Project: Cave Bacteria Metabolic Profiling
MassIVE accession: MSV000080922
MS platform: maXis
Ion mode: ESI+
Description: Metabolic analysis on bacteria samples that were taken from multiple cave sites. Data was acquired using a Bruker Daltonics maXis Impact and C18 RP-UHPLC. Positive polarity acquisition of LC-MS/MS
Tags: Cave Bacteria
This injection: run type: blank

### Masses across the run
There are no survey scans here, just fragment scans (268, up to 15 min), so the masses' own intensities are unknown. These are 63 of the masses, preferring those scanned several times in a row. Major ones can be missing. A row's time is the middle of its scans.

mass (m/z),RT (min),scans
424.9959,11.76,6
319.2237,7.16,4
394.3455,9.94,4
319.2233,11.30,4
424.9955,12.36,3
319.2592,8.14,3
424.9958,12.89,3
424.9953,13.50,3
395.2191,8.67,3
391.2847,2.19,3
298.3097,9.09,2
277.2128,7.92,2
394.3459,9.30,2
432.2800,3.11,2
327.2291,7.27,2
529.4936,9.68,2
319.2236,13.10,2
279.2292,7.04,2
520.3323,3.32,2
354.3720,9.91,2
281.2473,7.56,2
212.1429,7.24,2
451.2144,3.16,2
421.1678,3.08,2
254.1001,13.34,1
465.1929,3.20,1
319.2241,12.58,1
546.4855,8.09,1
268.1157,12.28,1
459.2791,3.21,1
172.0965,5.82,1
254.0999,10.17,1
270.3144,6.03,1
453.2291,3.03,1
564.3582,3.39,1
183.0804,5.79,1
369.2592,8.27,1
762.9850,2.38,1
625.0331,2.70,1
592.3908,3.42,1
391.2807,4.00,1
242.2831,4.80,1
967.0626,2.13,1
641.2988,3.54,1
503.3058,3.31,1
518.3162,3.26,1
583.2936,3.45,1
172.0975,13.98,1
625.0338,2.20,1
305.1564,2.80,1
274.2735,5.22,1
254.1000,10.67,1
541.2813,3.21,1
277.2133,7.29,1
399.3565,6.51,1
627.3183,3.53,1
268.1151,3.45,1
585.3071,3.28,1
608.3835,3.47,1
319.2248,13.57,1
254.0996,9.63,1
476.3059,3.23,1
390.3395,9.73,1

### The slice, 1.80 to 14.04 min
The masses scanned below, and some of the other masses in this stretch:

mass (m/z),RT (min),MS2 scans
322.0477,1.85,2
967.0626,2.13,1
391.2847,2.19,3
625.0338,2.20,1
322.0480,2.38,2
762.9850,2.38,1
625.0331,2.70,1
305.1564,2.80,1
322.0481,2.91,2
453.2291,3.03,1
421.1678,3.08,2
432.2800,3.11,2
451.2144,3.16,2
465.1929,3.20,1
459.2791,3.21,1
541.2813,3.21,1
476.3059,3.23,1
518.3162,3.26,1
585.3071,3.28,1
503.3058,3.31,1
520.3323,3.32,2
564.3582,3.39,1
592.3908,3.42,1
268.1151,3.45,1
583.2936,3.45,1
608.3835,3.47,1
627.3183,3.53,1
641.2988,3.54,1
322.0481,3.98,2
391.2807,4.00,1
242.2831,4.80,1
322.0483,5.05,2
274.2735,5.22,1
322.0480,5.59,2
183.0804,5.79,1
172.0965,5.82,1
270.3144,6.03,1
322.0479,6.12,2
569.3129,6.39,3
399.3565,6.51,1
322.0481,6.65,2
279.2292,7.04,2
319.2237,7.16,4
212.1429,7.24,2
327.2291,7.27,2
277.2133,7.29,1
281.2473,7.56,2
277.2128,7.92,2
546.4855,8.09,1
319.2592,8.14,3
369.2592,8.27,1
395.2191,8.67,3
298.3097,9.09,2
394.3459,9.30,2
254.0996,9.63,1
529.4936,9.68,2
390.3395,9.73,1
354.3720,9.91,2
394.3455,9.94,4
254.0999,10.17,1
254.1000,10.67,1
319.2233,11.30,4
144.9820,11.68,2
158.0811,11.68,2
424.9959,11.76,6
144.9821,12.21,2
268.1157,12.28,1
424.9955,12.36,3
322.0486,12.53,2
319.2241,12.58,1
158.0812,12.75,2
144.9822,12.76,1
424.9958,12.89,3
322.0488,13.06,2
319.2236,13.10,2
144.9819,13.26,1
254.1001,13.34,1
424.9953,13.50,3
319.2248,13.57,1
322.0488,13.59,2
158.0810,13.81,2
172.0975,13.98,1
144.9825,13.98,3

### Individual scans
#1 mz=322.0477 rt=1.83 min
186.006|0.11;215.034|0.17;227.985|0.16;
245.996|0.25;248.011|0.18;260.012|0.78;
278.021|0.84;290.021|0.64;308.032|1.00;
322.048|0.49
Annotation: Precursor loses CH4O to 290.021. Tentative formulas, best first: C13H12N3O5S+, score 0.19.

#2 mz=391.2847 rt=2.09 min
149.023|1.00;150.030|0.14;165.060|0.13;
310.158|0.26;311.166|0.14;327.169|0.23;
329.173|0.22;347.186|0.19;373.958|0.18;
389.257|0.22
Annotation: Tentative composition C24H39O4+. Much of the strong signal is not assigned to this ion.

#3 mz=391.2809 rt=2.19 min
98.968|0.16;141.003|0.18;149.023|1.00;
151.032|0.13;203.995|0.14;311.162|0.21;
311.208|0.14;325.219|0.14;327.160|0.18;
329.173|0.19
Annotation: Tentative composition C24H39O4+. A better scan would help confirm this. Much of the strong signal is not assigned to this ion.

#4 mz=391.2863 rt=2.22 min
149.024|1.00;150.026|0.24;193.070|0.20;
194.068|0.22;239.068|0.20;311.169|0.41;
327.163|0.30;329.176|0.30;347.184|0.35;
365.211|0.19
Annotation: Tentative composition C24H39O4+. A better scan would help confirm this. Much of the strong signal is not assigned to this ion.

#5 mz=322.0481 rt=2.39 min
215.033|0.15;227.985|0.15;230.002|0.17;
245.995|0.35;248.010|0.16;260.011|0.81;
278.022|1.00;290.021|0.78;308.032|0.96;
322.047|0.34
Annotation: Precursor loses CH4O to 290.021. Tentative formulas, best first: C13H12N3O5S+, score 0.43.

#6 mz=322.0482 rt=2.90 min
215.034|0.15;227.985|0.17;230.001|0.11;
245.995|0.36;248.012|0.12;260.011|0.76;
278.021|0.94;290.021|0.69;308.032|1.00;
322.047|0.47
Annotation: Precursor loses CH4O to 290.021. Tentative formulas, best first: C13H12N3O5S+, score 0.50.

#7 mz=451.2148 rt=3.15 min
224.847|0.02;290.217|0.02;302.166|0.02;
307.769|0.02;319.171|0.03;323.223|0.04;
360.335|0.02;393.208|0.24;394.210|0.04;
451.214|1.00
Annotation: Precursor loses C5H8O4 to 319.171. Tentative formulas, best first: C23H32KN4O3+, score 0.47.

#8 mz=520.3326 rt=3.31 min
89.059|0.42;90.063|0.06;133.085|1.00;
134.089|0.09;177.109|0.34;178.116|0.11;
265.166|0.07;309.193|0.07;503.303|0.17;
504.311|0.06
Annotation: [M+NH4]+ of C22H46O12, probably undecaethylene glycol, OCCOCCOCCOCCOCCOCCOCCOCCOCCOCCOCCO. Estimated probability 0.89.
Peak assignments: m/z 503.303 C22H47O12+ (NH3 lost); m/z 265.166 C12H25O6+; m/z 133.085 C6H13O3+; m/z 89.059 C4H9O2+
Structure candidates for C22H46O12 [M+NH4]+, most likely first: undecaethylene glycol, OCCOCCOCCOCCOCCOCCOCCOCCOCCOCCOCCO (0.89); none of these (0.11)

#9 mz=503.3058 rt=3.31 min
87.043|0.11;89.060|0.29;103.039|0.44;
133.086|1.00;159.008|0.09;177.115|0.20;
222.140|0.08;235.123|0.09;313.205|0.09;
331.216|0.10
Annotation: Elutes with scan 8, and the two masses fit one molecule, C22H46O12, as [M+NH4]+ there and [M+H]+ here. [M+H]+ of C22H46O12, probably undecaethylene glycol, OCCOCCOCCOCCOCCOCCOCCOCCOCCOCCOCCO. Estimated probability 0.83. Likely class: Organooxygen compounds.
Peak assignments: m/z 133.086 C6H13O3+; m/z 103.039 C4H7O3+; m/z 89.060 C4H9O2+; m/z 87.043 C4H7O2+
Structure candidates for C22H46O12 [M+H]+, most likely first: undecaethylene glycol, OCCOCCOCCOCCOCCOCCOCCOCCOCCOCCOCCO (0.83); none of these (0.17)

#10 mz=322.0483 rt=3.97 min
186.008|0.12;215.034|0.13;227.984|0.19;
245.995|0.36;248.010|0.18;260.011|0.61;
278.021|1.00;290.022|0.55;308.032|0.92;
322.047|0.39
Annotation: Precursor loses CH4O to 290.022. Tentative formulas, best first: C13H12N3O5S+, score 0.47.

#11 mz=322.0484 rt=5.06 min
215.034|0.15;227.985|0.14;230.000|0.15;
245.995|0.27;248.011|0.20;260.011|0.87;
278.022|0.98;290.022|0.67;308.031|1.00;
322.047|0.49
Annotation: Precursor loses CH4O to 290.022. Tentative formulas, best first: C13H12N3O5S+, score 0.55. The first would be C13H11N3O5S as [M+H]+. If C13H12N3O5S+: fragments: 308.031 C12H10N3O5S+, 290.022 C12H8N3O4S+, 278.022 C11H8N3O4S+, 260.011 C11H6N3O3S+, 248.011 C10H6N3O3S+, 215.034 C12H7O4+.

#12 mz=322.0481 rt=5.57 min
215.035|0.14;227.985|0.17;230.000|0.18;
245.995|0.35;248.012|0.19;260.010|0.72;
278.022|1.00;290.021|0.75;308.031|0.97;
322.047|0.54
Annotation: Precursor loses CH4O to 290.021. Tentative formulas, best first: C13H12N3O5S+, score 0.50.

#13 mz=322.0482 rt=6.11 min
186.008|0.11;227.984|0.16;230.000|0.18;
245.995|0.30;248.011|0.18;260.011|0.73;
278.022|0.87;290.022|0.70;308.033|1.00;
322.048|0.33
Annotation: Precursor loses CH4O to 290.022. Tentative formulas, best first: C13H12N3O5S+, score 0.53. The first would be C13H11N3O5S as [M+H]+. If C13H12N3O5S+: peaks explained: 308.033 C12H10N3O5S+, 290.022 C12H8N3O4S+, 278.022 C11H8N3O4S+, 260.011 C11H6N3O3S+, 248.011 C10H6N3O3S+.

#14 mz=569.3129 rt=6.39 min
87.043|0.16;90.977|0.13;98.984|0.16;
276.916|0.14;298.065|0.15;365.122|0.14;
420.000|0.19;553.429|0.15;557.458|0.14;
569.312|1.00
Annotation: Tentative composition C26H50O11P+. A better scan would help confirm this. Much of the strong signal is not assigned to this ion.

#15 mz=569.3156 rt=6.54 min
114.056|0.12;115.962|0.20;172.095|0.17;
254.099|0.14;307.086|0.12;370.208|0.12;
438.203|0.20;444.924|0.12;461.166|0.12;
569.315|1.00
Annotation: Tentative composition C26H50O11P+. A better scan would help confirm this. Much of the strong signal is not assigned to this ion.

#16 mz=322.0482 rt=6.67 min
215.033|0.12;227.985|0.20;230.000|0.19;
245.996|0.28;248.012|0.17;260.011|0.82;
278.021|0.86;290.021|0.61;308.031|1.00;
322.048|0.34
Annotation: Precursor loses CH4O to 290.021. Tentative formulas, best first: C13H12N3O5S+, score 0.45.

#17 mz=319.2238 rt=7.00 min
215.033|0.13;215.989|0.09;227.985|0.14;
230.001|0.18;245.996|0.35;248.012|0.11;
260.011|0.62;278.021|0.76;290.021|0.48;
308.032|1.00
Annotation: Tentative composition C18H32NaO3+. Another ion of the same compound would help confirm this. Much of the strong signal is not assigned to this ion.

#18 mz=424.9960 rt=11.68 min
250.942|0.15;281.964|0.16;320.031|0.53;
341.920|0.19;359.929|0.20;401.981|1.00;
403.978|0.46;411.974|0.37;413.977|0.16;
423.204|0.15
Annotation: No confident match or formula.

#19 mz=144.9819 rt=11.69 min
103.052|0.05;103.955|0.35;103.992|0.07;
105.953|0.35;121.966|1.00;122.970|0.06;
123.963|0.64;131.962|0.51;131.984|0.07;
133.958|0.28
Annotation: Likely inorganic or metal-containing ion. Estimated probability 0.80.

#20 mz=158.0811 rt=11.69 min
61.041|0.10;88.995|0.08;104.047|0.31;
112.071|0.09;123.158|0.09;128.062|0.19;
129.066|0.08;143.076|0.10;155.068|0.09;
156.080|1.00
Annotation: Composition C7H12NO3+; not identified further. A better scan would help confirm this. Much of the strong signal is not assigned to this ion.

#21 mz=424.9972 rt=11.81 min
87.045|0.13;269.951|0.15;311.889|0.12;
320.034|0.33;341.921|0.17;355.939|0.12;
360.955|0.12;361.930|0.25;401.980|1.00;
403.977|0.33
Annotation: Small ions: 87.045 C4H7O2+.

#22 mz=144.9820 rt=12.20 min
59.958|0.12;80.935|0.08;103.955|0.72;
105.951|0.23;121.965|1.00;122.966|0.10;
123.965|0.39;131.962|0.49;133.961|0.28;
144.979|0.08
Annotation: Likely inorganic or metal-containing ion. Estimated probability 0.80.

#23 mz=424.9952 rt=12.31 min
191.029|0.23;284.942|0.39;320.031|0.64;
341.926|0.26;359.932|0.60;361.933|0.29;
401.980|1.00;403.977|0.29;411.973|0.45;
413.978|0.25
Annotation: Unknown.

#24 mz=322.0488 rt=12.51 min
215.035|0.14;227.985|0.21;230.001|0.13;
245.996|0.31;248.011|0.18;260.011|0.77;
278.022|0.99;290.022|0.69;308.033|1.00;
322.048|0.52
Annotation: Precursor loses CH4O to 290.022. Tentative formulas, best first: C13H12N3O5S+, score 0.66. The first would be C13H11N3O5S as [M+H]+. If C13H12N3O5S+: assigned ions: 308.033 C12H10N3O5S+, 290.022 C12H8N3O4S+, 278.022 C11H8N3O4S+, 260.011 C11H6N3O3S+, 248.011 C10H6N3O3S+.

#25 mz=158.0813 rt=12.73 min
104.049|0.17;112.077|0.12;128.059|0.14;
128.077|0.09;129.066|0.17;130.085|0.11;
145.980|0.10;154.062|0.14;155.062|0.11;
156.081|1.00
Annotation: Tentative composition C7H12NO3+. A better scan would help confirm this. Much of the strong signal is not assigned to this ion.

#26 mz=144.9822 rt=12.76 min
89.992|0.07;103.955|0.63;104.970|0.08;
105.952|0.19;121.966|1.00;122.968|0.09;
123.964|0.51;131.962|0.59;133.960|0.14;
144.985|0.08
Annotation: Likely inorganic or metal-containing ion. Estimated probability 0.80.

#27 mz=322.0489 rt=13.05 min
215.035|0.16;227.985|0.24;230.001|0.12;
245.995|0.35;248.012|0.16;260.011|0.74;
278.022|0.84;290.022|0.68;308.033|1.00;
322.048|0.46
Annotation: Precursor loses CH4O to 290.022. Tentative formulas, best first: C13H12N3O5S+, score 0.64. The first would be C13H11N3O5S as [M+H]+. If C13H12N3O5S+: assigned ions: 308.033 C12H10N3O5S+, 290.022 C12H8N3O4S+, 278.022 C11H8N3O4S+, 260.011 C11H6N3O3S+, 248.012 C10H6N3O3S+.

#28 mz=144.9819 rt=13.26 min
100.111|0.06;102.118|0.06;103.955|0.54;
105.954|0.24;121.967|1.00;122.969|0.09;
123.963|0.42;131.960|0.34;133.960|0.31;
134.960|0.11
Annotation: Likely inorganic or metal-containing ion. Estimated probability 0.80.

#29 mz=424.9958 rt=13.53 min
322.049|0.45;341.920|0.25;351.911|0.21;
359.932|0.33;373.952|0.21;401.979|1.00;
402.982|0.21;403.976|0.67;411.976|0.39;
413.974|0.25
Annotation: Not annotated.

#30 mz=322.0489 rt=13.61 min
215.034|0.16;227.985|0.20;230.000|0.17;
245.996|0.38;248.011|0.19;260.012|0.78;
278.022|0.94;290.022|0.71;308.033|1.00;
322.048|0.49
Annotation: Precursor loses CH4O to 290.022. Tentative formulas, best first: C13H12N3O5S+, score 0.53. The first would be C13H11N3O5S as [M+H]+. If C13H12N3O5S+: assigned product ions: 308.033 C12H10N3O5S+, 290.022 C12H8N3O4S+, 278.022 C11H8N3O4S+, 260.012 C11H6N3O3S+, 248.011 C10H6N3O3S+, 215.034 C12H7O4+.

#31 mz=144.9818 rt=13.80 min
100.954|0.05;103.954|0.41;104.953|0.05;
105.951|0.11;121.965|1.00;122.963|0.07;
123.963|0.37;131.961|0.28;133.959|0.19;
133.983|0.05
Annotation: Likely inorganic or metal-containing ion. Estimated probability 0.80.

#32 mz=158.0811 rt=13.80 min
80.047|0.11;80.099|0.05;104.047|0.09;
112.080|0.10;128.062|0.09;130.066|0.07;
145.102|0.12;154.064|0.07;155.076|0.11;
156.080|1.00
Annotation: Tentative composition C7H12NO3+. A better scan would help confirm this. Much of the strong signal is not assigned to this ion.

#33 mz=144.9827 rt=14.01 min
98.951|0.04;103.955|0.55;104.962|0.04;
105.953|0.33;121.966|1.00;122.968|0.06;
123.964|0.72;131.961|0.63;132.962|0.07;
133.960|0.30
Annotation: Likely inorganic or metal-containing ion. Estimated probability 0.80.

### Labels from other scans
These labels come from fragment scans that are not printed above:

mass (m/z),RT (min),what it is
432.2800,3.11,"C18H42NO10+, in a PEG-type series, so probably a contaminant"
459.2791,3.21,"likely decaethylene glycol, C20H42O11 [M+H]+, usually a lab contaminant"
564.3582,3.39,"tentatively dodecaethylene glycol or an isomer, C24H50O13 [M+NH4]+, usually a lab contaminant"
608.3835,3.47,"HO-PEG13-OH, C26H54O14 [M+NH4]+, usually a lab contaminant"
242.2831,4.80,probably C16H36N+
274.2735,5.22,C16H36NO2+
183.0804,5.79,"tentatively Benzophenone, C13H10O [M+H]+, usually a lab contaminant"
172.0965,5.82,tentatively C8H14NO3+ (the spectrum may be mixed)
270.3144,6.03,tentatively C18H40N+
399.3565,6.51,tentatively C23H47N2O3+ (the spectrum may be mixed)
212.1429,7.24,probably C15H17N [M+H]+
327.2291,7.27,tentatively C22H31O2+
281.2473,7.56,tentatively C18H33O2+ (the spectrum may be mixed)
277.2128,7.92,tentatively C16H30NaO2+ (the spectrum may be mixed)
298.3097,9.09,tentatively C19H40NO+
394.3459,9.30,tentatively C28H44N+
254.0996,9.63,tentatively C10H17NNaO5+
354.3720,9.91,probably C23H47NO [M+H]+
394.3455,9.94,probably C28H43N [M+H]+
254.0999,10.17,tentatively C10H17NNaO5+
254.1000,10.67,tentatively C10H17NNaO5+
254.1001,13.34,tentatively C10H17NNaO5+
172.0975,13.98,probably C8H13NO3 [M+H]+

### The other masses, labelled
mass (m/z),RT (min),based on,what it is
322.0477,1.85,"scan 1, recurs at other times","unknown (perhaps background, or a peak's tail)"
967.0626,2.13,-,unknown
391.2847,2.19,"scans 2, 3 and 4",tentatively C24H39O4+ (the spectrum may be mixed)
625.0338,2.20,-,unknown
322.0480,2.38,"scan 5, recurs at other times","unknown (perhaps background, or a peak's tail)"
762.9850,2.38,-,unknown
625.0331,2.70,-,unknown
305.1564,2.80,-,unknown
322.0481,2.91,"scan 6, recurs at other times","unknown (perhaps background, or a peak's tail)"
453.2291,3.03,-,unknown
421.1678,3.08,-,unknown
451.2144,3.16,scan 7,unknown
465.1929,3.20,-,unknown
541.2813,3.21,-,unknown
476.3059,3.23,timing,"probably [M+NH4]+ of the molecule that gives 459.2791 (likely decaethylene glycol), usually a lab contaminant"
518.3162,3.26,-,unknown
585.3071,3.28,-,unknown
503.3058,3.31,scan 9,"likely undecaethylene glycol, C22H46O12 [M+H]+, usually a lab contaminant"
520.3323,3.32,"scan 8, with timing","probably [M+NH4]+ of the molecule that gives 503.3058 (likely undecaethylene glycol), usually a lab contaminant"
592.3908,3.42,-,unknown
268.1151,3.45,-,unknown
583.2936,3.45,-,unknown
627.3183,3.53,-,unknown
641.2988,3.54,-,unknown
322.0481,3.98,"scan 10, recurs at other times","unknown (perhaps background, or a peak's tail)"
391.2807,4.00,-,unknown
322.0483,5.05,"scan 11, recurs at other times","unknown (perhaps background, or a peak's tail)"
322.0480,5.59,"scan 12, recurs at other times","unknown (perhaps background, or a peak's tail)"
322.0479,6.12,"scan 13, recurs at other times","unknown (perhaps background, or a peak's tail)"
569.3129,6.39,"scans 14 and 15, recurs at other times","tentatively C26H50O11P+ (the spectrum may be mixed) (perhaps background, or a peak's tail)"
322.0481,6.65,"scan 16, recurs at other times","unknown (perhaps background, or a peak's tail)"
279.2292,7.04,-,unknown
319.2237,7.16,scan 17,tentatively C18H32NaO3+ (the spectrum may be mixed)
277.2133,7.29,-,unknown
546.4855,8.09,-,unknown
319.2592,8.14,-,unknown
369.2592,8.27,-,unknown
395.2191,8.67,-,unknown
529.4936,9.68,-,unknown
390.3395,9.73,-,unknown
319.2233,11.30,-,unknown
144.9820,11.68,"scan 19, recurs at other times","probably an inorganic or metal-containing ion (perhaps background, or a peak's tail)"
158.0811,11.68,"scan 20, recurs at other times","probably C7H12NO3+ (the spectrum may be mixed) (perhaps background, or a peak's tail)"
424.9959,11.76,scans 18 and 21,unknown
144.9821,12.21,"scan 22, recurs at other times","probably an inorganic or metal-containing ion (perhaps background, or a peak's tail)"
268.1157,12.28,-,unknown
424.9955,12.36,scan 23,unknown
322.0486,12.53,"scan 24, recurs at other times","unknown (perhaps background, or a peak's tail)"
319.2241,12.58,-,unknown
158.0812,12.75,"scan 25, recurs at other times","tentatively C7H12NO3+ (the spectrum may be mixed) (perhaps background, or a peak's tail)"
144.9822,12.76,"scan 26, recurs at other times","probably an inorganic or metal-containing ion (perhaps background, or a peak's tail)"
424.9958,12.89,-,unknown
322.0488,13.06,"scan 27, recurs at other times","unknown (perhaps background, or a peak's tail)"
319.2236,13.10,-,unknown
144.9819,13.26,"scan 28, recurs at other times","probably an inorganic or metal-containing ion (perhaps background, or a peak's tail)"
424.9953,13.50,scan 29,unknown
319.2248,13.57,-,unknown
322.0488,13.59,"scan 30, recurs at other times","unknown (perhaps background, or a peak's tail)"
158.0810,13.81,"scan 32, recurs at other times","tentatively C7H12NO3+ (the spectrum may be mixed) (perhaps background, or a peak's tail)"
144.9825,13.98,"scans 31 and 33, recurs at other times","probably an inorganic or metal-containing ion (perhaps background, or a peak's tail)"

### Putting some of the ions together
- At 3.21 min, 2 masses probably come from one molecule, likely decaethylene glycol (C20H42O11), usually a lab contaminant: 459.2791 [M+H]+ and 476.3059 [M+NH4]+.
- At 3.31 min, 2 masses probably come from one molecule, likely undecaethylene glycol (C22H46O12), usually a lab contaminant: 503.3058 [M+H]+ and 520.3323 [M+NH4]+.